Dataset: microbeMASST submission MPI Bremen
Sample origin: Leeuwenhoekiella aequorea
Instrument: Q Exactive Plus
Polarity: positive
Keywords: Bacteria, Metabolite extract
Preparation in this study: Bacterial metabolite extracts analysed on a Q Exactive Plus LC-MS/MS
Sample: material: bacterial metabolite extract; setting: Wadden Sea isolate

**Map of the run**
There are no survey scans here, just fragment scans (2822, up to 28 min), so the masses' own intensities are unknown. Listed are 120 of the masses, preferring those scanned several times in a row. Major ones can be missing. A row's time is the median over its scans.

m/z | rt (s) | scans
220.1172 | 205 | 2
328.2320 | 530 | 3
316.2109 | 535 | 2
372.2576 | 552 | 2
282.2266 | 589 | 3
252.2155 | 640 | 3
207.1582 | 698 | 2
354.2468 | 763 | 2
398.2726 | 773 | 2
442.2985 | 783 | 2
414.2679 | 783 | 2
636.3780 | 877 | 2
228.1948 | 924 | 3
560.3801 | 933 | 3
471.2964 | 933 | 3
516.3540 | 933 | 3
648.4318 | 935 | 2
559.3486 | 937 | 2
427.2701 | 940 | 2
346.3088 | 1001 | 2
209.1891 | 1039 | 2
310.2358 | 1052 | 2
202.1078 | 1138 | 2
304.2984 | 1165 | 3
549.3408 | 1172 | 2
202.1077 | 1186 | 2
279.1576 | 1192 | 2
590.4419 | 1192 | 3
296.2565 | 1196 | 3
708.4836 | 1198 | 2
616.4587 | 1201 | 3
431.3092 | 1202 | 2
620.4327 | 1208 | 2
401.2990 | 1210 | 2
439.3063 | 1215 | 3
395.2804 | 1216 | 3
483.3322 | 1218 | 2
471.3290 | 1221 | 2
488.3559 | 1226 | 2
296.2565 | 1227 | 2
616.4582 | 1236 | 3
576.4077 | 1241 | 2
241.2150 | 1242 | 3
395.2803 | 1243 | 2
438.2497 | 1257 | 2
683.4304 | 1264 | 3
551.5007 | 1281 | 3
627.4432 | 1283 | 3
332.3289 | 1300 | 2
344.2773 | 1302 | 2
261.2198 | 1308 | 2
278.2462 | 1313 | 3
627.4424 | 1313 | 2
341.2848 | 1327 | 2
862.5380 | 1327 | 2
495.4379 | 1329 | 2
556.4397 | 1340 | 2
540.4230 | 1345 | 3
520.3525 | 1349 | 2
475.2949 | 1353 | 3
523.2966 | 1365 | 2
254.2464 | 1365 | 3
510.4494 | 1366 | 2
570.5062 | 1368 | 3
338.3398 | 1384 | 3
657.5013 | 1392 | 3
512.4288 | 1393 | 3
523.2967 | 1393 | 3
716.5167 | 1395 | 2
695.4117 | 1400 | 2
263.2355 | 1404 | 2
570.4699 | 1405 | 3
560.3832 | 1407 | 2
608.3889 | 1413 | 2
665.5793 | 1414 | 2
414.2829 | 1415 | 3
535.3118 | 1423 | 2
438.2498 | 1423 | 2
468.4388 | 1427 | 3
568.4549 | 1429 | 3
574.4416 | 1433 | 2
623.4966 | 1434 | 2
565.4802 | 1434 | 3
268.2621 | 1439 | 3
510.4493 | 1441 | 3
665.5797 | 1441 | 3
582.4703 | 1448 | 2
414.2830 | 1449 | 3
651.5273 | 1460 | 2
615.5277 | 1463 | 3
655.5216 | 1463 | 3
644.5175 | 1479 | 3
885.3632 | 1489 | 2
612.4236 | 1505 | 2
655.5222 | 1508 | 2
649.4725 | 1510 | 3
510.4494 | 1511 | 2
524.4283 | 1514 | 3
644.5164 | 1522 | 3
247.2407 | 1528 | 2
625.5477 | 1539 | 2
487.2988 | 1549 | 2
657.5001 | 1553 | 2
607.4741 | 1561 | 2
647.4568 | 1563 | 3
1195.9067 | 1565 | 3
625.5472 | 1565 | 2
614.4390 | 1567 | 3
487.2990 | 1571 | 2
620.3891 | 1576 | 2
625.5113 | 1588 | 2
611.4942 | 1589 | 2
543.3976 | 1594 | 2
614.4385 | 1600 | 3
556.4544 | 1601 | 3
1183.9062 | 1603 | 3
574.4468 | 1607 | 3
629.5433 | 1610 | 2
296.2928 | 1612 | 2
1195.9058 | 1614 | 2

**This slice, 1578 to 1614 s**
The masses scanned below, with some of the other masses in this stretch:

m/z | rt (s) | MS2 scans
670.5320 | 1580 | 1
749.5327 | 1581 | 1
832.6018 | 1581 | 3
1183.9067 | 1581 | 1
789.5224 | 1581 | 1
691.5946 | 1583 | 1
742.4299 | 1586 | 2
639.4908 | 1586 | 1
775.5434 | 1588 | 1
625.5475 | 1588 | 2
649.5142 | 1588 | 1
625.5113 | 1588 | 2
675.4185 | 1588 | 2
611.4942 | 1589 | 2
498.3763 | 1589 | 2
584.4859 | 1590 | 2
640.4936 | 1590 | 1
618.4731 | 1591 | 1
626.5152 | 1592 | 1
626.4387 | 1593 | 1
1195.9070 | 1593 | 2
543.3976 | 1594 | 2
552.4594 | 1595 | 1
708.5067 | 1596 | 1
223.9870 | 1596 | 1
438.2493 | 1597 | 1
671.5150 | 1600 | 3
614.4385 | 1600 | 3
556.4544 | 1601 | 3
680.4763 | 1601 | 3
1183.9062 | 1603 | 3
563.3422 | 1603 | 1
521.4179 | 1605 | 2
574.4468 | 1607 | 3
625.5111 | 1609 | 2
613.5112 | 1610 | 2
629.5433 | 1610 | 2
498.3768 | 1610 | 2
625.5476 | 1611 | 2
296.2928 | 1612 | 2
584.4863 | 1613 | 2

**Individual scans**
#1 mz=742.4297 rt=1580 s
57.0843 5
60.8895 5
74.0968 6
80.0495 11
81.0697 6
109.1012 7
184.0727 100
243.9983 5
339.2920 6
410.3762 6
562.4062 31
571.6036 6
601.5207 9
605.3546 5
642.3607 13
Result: By mass alone: 109.1012 C8H13+, 81.0697 C6H9+, 80.0495 C5H6N+, 74.0968 C4H12N+. Candidate ion formulas, none certain: C36H65NNaO13+ 0.31.

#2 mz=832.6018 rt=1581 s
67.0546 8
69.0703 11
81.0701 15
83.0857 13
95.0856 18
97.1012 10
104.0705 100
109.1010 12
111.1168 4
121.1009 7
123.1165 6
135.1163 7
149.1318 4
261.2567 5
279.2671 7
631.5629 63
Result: By mass alone: 135.1163 C10H15+, 123.1165 C9H15+, 121.1009 C9H13+, 109.1010 C8H13+, 104.0705 C4H10NO2+, 97.1012 C7H13+, 95.0856 C7H11+, 83.0857 C6H11+, 81.0701 C6H9+, 69.0703 C5H9+, 67.0546 C5H7+.

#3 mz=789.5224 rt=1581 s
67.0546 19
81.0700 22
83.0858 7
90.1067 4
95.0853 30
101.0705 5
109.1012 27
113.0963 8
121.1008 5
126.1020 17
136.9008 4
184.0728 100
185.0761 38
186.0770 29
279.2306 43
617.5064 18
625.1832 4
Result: By mass alone: 126.1020 C6H12N3+, 121.1008 C9H13+, 113.0963 C7H13O+, 109.1012 C8H13+, 101.0705 C4H9N2O+, 95.0853 C7H11+, 83.0858 C6H11+, 81.0700 C6H9+, 67.0546 C5H7+.

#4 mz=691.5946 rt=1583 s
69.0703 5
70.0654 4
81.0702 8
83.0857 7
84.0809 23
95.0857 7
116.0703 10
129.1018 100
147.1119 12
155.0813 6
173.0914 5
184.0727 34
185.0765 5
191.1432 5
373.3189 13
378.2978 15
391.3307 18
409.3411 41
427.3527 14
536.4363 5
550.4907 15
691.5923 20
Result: By mass alone: 173.0914 C7H13N2O3+, 155.0813 C7H11N2O2+, 147.1119 C6H15N2O2+, 129.1018 C6H13N2O+, 116.0703 C5H10NO2+, 95.0857 C7H11+, 84.0809 C5H10N+, 83.0857 C6H11+, 81.0702 C6H9+.

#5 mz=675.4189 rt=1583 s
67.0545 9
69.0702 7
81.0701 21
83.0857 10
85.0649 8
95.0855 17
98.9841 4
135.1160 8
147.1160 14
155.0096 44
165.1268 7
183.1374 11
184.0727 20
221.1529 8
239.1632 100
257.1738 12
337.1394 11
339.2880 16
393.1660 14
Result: By mass alone: 165.1268 C11H17O+, 147.1160 C11H15+, 135.1160 C10H15+, 95.0855 C7H11+, 85.0649 C5H9O+, 83.0857 C6H11+, 81.0701 C6H9+, 69.0702 C5H9+, 67.0545 C5H7+. Candidate ion formulas, none certain: C35H64O10P+ 0.42.

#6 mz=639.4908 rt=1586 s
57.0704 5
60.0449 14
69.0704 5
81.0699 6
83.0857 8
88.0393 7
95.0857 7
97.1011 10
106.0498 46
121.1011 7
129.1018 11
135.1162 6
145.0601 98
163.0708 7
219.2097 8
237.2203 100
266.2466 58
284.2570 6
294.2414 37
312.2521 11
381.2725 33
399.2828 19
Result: C36H67N2O7+; most likely C36H66N2O7 as [M+H]+. No structure assigned. Estimated probability 1.00. Likely class: Carboxylic acids and derivatives.
Fragment ions: 57.0704 C4H9+; 60.0449 C2H6NO+; 69.0704 C5H9+; 81.0699 C6H9+; 83.0857 C6H11+; 88.0393 C3H6NO2+; 95.0857 C7H11+; 97.1011 C7H13+; 106.0498 C3H8NO3+; 121.1011 C9H13+; 129.1018 C6H13N2O+; 135.1162 C10H15+; 145.0601 C5H9N2O3+; 163.0708 C5H11N2O4+; 219.2097 C16H27+; 237.2203 C16H29O+; 266.2466 C17H32NO+; 284.2570 C17H34NO2+; 294.2414 C18H32NO2+; 312.2521 C18H34NO3+

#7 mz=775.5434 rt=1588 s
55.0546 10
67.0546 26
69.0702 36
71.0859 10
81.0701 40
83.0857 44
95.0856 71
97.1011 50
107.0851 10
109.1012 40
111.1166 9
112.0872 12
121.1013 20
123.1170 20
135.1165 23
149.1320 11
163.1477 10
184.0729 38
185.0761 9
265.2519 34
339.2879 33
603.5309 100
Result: By mass alone: 163.1477 C12H19+, 149.1320 C11H17+, 135.1165 C10H15+, 123.1170 C9H15+, 121.1013 C9H13+, 111.1166 C8H15+, 109.1012 C8H13+, 107.0851 C8H11+, 97.1011 C7H13+, 95.0856 C7H11+, 83.0857 C6H11+, 81.0701 C6H9+, 71.0859 C5H11+, 69.0702 C5H9+, 67.0546 C5H7+, 55.0546 C4H7+.

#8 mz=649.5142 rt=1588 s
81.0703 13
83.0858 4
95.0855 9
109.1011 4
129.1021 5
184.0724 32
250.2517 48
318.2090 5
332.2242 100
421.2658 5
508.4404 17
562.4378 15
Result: By mass alone: 95.0855 C7H11+, 81.0703 C6H9+.

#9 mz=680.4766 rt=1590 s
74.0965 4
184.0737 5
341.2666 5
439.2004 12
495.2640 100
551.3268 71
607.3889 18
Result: Tentatively Tris(2,4-di-tert-butylphenyl)phosphate, CC(C)(C)c1ccc(OP(=O)(Oc2ccc(C(C)(C)C)cc2C(C)(C)C)Oc2ccc(C(C)(C)C)cc2C(C)(C)C)c(C(C)(C)C)c1 (C42H63O4P, [M+NH4]+). Estimated probability 0.62.
Fragment ions: 184.0737 C5H15NO4P+; 495.2640 C30H40O4P+ (C12H27N lost); 551.3268 C34H48O4P+ (C8H19N lost); 607.3889 C38H56O4P+ (C4H11N lost)
Possible structures for C42H63O4P [M+NH4]+ (probability): Tris(2,4-di-tert-butylphenyl)phosphate, CC(C)(C)c1ccc(OP(=O)(Oc2ccc(C(C)(C)C)cc2C(C)(C)C)Oc2ccc(C(C)(C)C)cc2C(C)(C)C)c(C(C)(C)C)c1: 0.62; none of these: 0.38

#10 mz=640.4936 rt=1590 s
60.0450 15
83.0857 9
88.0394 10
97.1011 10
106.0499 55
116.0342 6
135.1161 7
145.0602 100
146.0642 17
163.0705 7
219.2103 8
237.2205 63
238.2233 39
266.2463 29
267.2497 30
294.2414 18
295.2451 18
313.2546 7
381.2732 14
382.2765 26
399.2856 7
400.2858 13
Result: Tentatively CCCC=CC(CCCCCCC(=O)NCC(=O)NC(CO)C(=O)O)OC(=O)CCCCCCCCCCCCCCCCC or a related isomer (C36H66N2O7, [M+H]+). The selected precursor is its M+1 isotope peak. Estimated probability 0.52.

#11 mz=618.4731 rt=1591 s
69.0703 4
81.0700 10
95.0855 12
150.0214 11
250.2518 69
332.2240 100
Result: The ion is C34H68NO6S+. Estimated probability 0.99.
Fragment ions: 69.0703 C5H9+; 81.0700 C6H9+; 95.0855 C7H11+; 150.0214 C4H8NO3S+; 250.2518 C17H32N+; 332.2240 C17H34NO3S+

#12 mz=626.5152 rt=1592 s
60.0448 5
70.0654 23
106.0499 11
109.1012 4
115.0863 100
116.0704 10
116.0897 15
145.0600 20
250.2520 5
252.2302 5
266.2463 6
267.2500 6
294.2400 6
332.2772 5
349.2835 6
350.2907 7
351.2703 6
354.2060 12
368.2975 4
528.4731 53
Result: C36H69N2O6+; most likely C36H68N2O6 as [M+H]+. No structure assigned. Estimated probability 0.76. Likely class: Carboxylic acids and derivatives. The selected precursor is its M+1 isotope peak.

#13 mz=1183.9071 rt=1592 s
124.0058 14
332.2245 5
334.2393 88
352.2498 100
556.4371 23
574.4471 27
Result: C64H131N2O12S2+; most likely C32H65NO6S as [2M+H]+. No structure assigned. Another ion of the same compound would help confirm this. Estimated probability 0.87.
Fragment ions: 124.0058 C2H6NO3S+; 332.2245 C17H34NO3S+; 352.2498 C17H38NO4S+

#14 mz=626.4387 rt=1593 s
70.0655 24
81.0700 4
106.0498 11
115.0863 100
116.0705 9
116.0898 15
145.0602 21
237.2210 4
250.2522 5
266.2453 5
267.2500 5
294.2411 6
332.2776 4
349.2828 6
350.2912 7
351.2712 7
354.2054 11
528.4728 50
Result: Tentative composition C33H65NNaO6S+. This scan alone may not settle the call. Much of the strong signal is not assigned to this ion.

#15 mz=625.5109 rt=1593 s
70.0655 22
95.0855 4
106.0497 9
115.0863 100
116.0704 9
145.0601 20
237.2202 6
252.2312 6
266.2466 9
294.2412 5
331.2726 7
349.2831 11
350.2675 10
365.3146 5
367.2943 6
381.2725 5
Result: C36H69N2O6+; most likely C36H68N2O6 as [M+H]+. No structure assigned. Estimated probability 0.87.
Fragment ions: 70.0655 C4H8N+; 95.0855 C7H11+; 106.0497 C3H8NO3+; 115.0863 C5H11N2O+; 116.0704 C5H10NO2+; 145.0601 C5H9N2O3+; 237.2202 C16H29O+; 252.2312 C16H30NO+; 266.2466 C17H32NO+; 294.2412 C18H32NO2+; 331.2726 C21H35N2O+; 349.2831 C21H37N2O2+; 350.2675 C21H36NO3+; 365.3146 C22H41N2O2+; 367.2943 C21H39N2O3+

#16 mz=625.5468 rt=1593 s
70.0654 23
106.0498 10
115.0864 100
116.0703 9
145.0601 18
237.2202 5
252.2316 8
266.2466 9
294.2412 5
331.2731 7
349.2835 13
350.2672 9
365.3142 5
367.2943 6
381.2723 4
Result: C37H73N2O5+; most likely C37H72N2O5 as [M+H]+. No structure assigned. Estimated probability 0.92.
Fragment ions: 70.0654 C4H8N+; 106.0498 C3H8NO3+; 115.0864 C5H11N2O+; 116.0703 C5H10NO2+; 145.0601 C5H9N2O3+; 237.2202 C16H29O+; 252.2316 C16H30NO+; 266.2466 C17H32NO+; 294.2412 C18H32NO2+; 331.2731 C21H35N2O+; 365.3142 C22H41N2O2+; 367.2943 C21H39N2O3+
Possible structures for C37H72N2O5 [M+H]+ (probability): Ornithine-containing lipid, CC(C)CCCCCCCCCCCC(=O)OC(CCCCCCCCCCCC(C)C)CC(=O)NC(CCCN)C(=O)O: 0.15; CCCCCCCCCCCCCCC(CC(=O)NC(CCCN)C(=O)O)OC(=O)CCCCCCCCCCCC(C)C (in silico): 0.06; CCCCCCCCCCCCCCC(=O)OC(CCCCCCCCCCCCCC)CC(=O)NC(CCCN)C(=O)O (in silico): 0.03; none of these: 0.76

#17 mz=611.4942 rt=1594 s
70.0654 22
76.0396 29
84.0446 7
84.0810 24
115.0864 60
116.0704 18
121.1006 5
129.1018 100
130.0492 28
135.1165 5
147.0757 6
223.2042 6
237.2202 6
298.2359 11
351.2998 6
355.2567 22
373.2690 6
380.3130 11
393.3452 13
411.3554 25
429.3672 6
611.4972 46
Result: Tentative composition C35H67N2O6+. This scan alone may not settle the call. Estimated probability 0.65.
Fragment ions: 70.0654 C4H8N+; 76.0396 C2H6NO2+; 84.0446 C4H6NO+; 84.0810 C5H10N+; 115.0864 C5H11N2O+; 116.0704 C5H10NO2+; 121.1006 C9H13+; 129.1018 C6H13N2O+; 130.0492 C5H8NO3+; 135.1165 C10H15+; 147.0757 C5H11N2O3+; 237.2202 C16H29O+; 351.2998 C21H39N2O2+; 373.2690 C19H37N2O5+; 429.3672 C24H49N2O4+ (C11H18O2 lost); 611.4972 C35H67N2O6+ precursor

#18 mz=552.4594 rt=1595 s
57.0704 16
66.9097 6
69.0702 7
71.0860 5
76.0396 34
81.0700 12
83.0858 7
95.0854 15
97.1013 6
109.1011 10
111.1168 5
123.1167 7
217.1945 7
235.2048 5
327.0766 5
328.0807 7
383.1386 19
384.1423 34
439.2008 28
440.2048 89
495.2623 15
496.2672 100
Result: Tentative composition C33H62NO5+. Another ion of the same compound would help confirm this. Much of the strong signal is not assigned to this ion.

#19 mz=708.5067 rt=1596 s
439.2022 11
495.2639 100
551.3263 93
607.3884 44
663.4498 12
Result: Losses from the precursor: C2H7N to 663.4498. Candidate ion formulas, none certain: C46H66N3O3+ 0.29.

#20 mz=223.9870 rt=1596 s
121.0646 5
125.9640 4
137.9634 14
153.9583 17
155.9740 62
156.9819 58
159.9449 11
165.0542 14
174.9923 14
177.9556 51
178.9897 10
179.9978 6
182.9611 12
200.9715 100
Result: Likely inorganic or metal-containing ion. Estimated probability 0.80.

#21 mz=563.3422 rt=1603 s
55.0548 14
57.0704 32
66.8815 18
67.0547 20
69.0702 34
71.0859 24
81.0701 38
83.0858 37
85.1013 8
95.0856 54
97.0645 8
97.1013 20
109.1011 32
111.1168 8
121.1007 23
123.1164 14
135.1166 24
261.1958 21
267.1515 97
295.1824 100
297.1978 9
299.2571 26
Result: By mass alone: 135.1166 C10H15+, 123.1164 C9H15+, 121.1007 C9H13+, 111.1168 C8H15+, 109.1011 C8H13+, 97.1013 C7H13+, 97.0645 C6H9O+, 95.0856 C7H11+, 85.1013 C6H13+, 83.0858 C6H11+, 81.0701 C6H9+, 71.0859 C5H11+, 69.0702 C5H9+, 67.0547 C5H7+, 57.0704 C4H9+.

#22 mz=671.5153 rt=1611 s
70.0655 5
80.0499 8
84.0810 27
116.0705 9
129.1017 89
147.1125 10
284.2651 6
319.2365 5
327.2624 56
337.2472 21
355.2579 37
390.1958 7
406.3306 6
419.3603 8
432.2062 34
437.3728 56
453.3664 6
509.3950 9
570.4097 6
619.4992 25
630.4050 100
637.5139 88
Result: By mass alone: 147.1125 C6H15N2O2+, 129.1017 C6H13N2O+, 116.0705 C5H10NO2+, 84.0810 C5H10N+, 80.0499 C5H6N+, 70.0655 C4H8N+.

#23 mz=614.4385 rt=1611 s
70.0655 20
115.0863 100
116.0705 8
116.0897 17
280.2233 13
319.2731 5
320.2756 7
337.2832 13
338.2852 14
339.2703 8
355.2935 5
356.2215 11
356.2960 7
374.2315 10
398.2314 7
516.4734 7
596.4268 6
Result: Tentative composition C35H61NNaO6+. Another ion of the same compound would help confirm this. Much of the strong signal is not assigned to this ion.

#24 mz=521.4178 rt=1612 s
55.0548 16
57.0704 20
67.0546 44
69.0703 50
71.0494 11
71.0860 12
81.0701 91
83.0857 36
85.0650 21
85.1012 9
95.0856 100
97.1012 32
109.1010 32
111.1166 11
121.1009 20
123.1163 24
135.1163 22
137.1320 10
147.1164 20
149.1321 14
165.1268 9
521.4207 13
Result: Tentative composition C32H57O5+.
Fragment ions: 55.0548 C4H7+; 57.0704 C4H9+; 67.0546 C5H7+; 69.0703 C5H9+; 71.0494 C4H7O+; 71.0860 C5H11+; 81.0701 C6H9+; 83.0857 C6H11+; 85.0650 C5H9O+; 85.1012 C6H13+; 95.0856 C7H11+; 97.1012 C7H13+; 109.1010 C8H13+; 111.1166 C8H15+; 121.1009 C9H13+; 123.1163 C9H15+; 135.1163 C10H15+; 137.1320 C10H17+; 147.1164 C11H15+; 149.1321 C11H17+; 165.1268 C11H17O+; 521.4207 C32H57O5+ precursor

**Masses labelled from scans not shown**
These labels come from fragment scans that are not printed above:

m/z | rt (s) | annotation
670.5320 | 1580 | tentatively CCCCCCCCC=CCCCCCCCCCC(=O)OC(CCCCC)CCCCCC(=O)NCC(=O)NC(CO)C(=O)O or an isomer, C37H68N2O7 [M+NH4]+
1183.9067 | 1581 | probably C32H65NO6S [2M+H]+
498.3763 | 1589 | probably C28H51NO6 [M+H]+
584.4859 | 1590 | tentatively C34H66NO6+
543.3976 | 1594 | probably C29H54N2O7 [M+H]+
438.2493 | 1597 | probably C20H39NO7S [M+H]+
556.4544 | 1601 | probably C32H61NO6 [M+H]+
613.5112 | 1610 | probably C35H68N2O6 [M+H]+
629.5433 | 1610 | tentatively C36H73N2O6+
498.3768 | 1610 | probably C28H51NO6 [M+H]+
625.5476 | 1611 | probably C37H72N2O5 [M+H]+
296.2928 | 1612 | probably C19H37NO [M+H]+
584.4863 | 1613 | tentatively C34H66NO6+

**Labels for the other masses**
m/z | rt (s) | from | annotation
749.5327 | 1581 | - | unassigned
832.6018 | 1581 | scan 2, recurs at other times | unassigned (perhaps background, or a peak's tail)
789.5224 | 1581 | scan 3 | unassigned
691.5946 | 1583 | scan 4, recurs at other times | unassigned (perhaps background, or a peak's tail)
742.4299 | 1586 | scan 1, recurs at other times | unassigned (perhaps background, or a peak's tail)
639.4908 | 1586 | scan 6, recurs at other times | probably C36H66N2O7 [M+H]+ (perhaps background, or a peak's tail)
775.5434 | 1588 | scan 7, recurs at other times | unassigned (perhaps background, or a peak's tail)
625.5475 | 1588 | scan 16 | probably C37H72N2O5 [M+H]+
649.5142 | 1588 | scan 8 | unassigned
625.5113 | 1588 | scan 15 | probably C36H68N2O6 [M+H]+
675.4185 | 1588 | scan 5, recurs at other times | unassigned (perhaps background, or a peak's tail)
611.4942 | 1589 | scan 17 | tentatively C35H67N2O6+
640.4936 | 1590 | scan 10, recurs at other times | perhaps an isotope peak of C36H67N2O7+ (perhaps background, or a peak's tail)
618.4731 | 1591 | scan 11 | C34H68NO6S+
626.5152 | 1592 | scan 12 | perhaps an isotope peak of C36H69N2O6+
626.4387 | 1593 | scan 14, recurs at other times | tentatively C33H65NNaO6S+ (the spectrum may be mixed) (perhaps background, or a peak's tail)
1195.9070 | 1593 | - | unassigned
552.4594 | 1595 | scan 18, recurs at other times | tentatively C33H62NO5+ (the spectrum may be mixed) (perhaps background, or a peak's tail)
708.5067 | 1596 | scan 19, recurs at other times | unassigned (perhaps background, or a peak's tail)
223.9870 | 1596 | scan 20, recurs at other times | probably an inorganic or metal-containing ion (perhaps background, or a peak's tail)
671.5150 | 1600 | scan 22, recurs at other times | unassigned (perhaps background, or a peak's tail)
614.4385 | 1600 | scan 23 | tentatively C35H61NNaO6+ (the spectrum may be mixed)
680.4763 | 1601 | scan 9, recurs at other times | tentatively Tris(2,4-di-tert-butylphenyl)phosphate, C42H63O4P [M+NH4]+, usually a lab contaminant (perhaps background, or a peak's tail)
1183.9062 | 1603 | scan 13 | probably C32H65NO6S [2M+H]+
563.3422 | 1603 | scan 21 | unassigned
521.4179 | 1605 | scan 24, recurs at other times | tentatively C32H57O5+ (perhaps background, or a peak's tail)
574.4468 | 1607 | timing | probably [M+H-H2O]+ of the molecule that gives 1183.9062 (C32H65NO6S)
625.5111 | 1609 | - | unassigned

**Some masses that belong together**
- At 1603 s, 2 masses probably come from one molecule, C32H65NO6S: 1183.9062 [2M+H]+ and 574.4468 [M+H-H2O]+.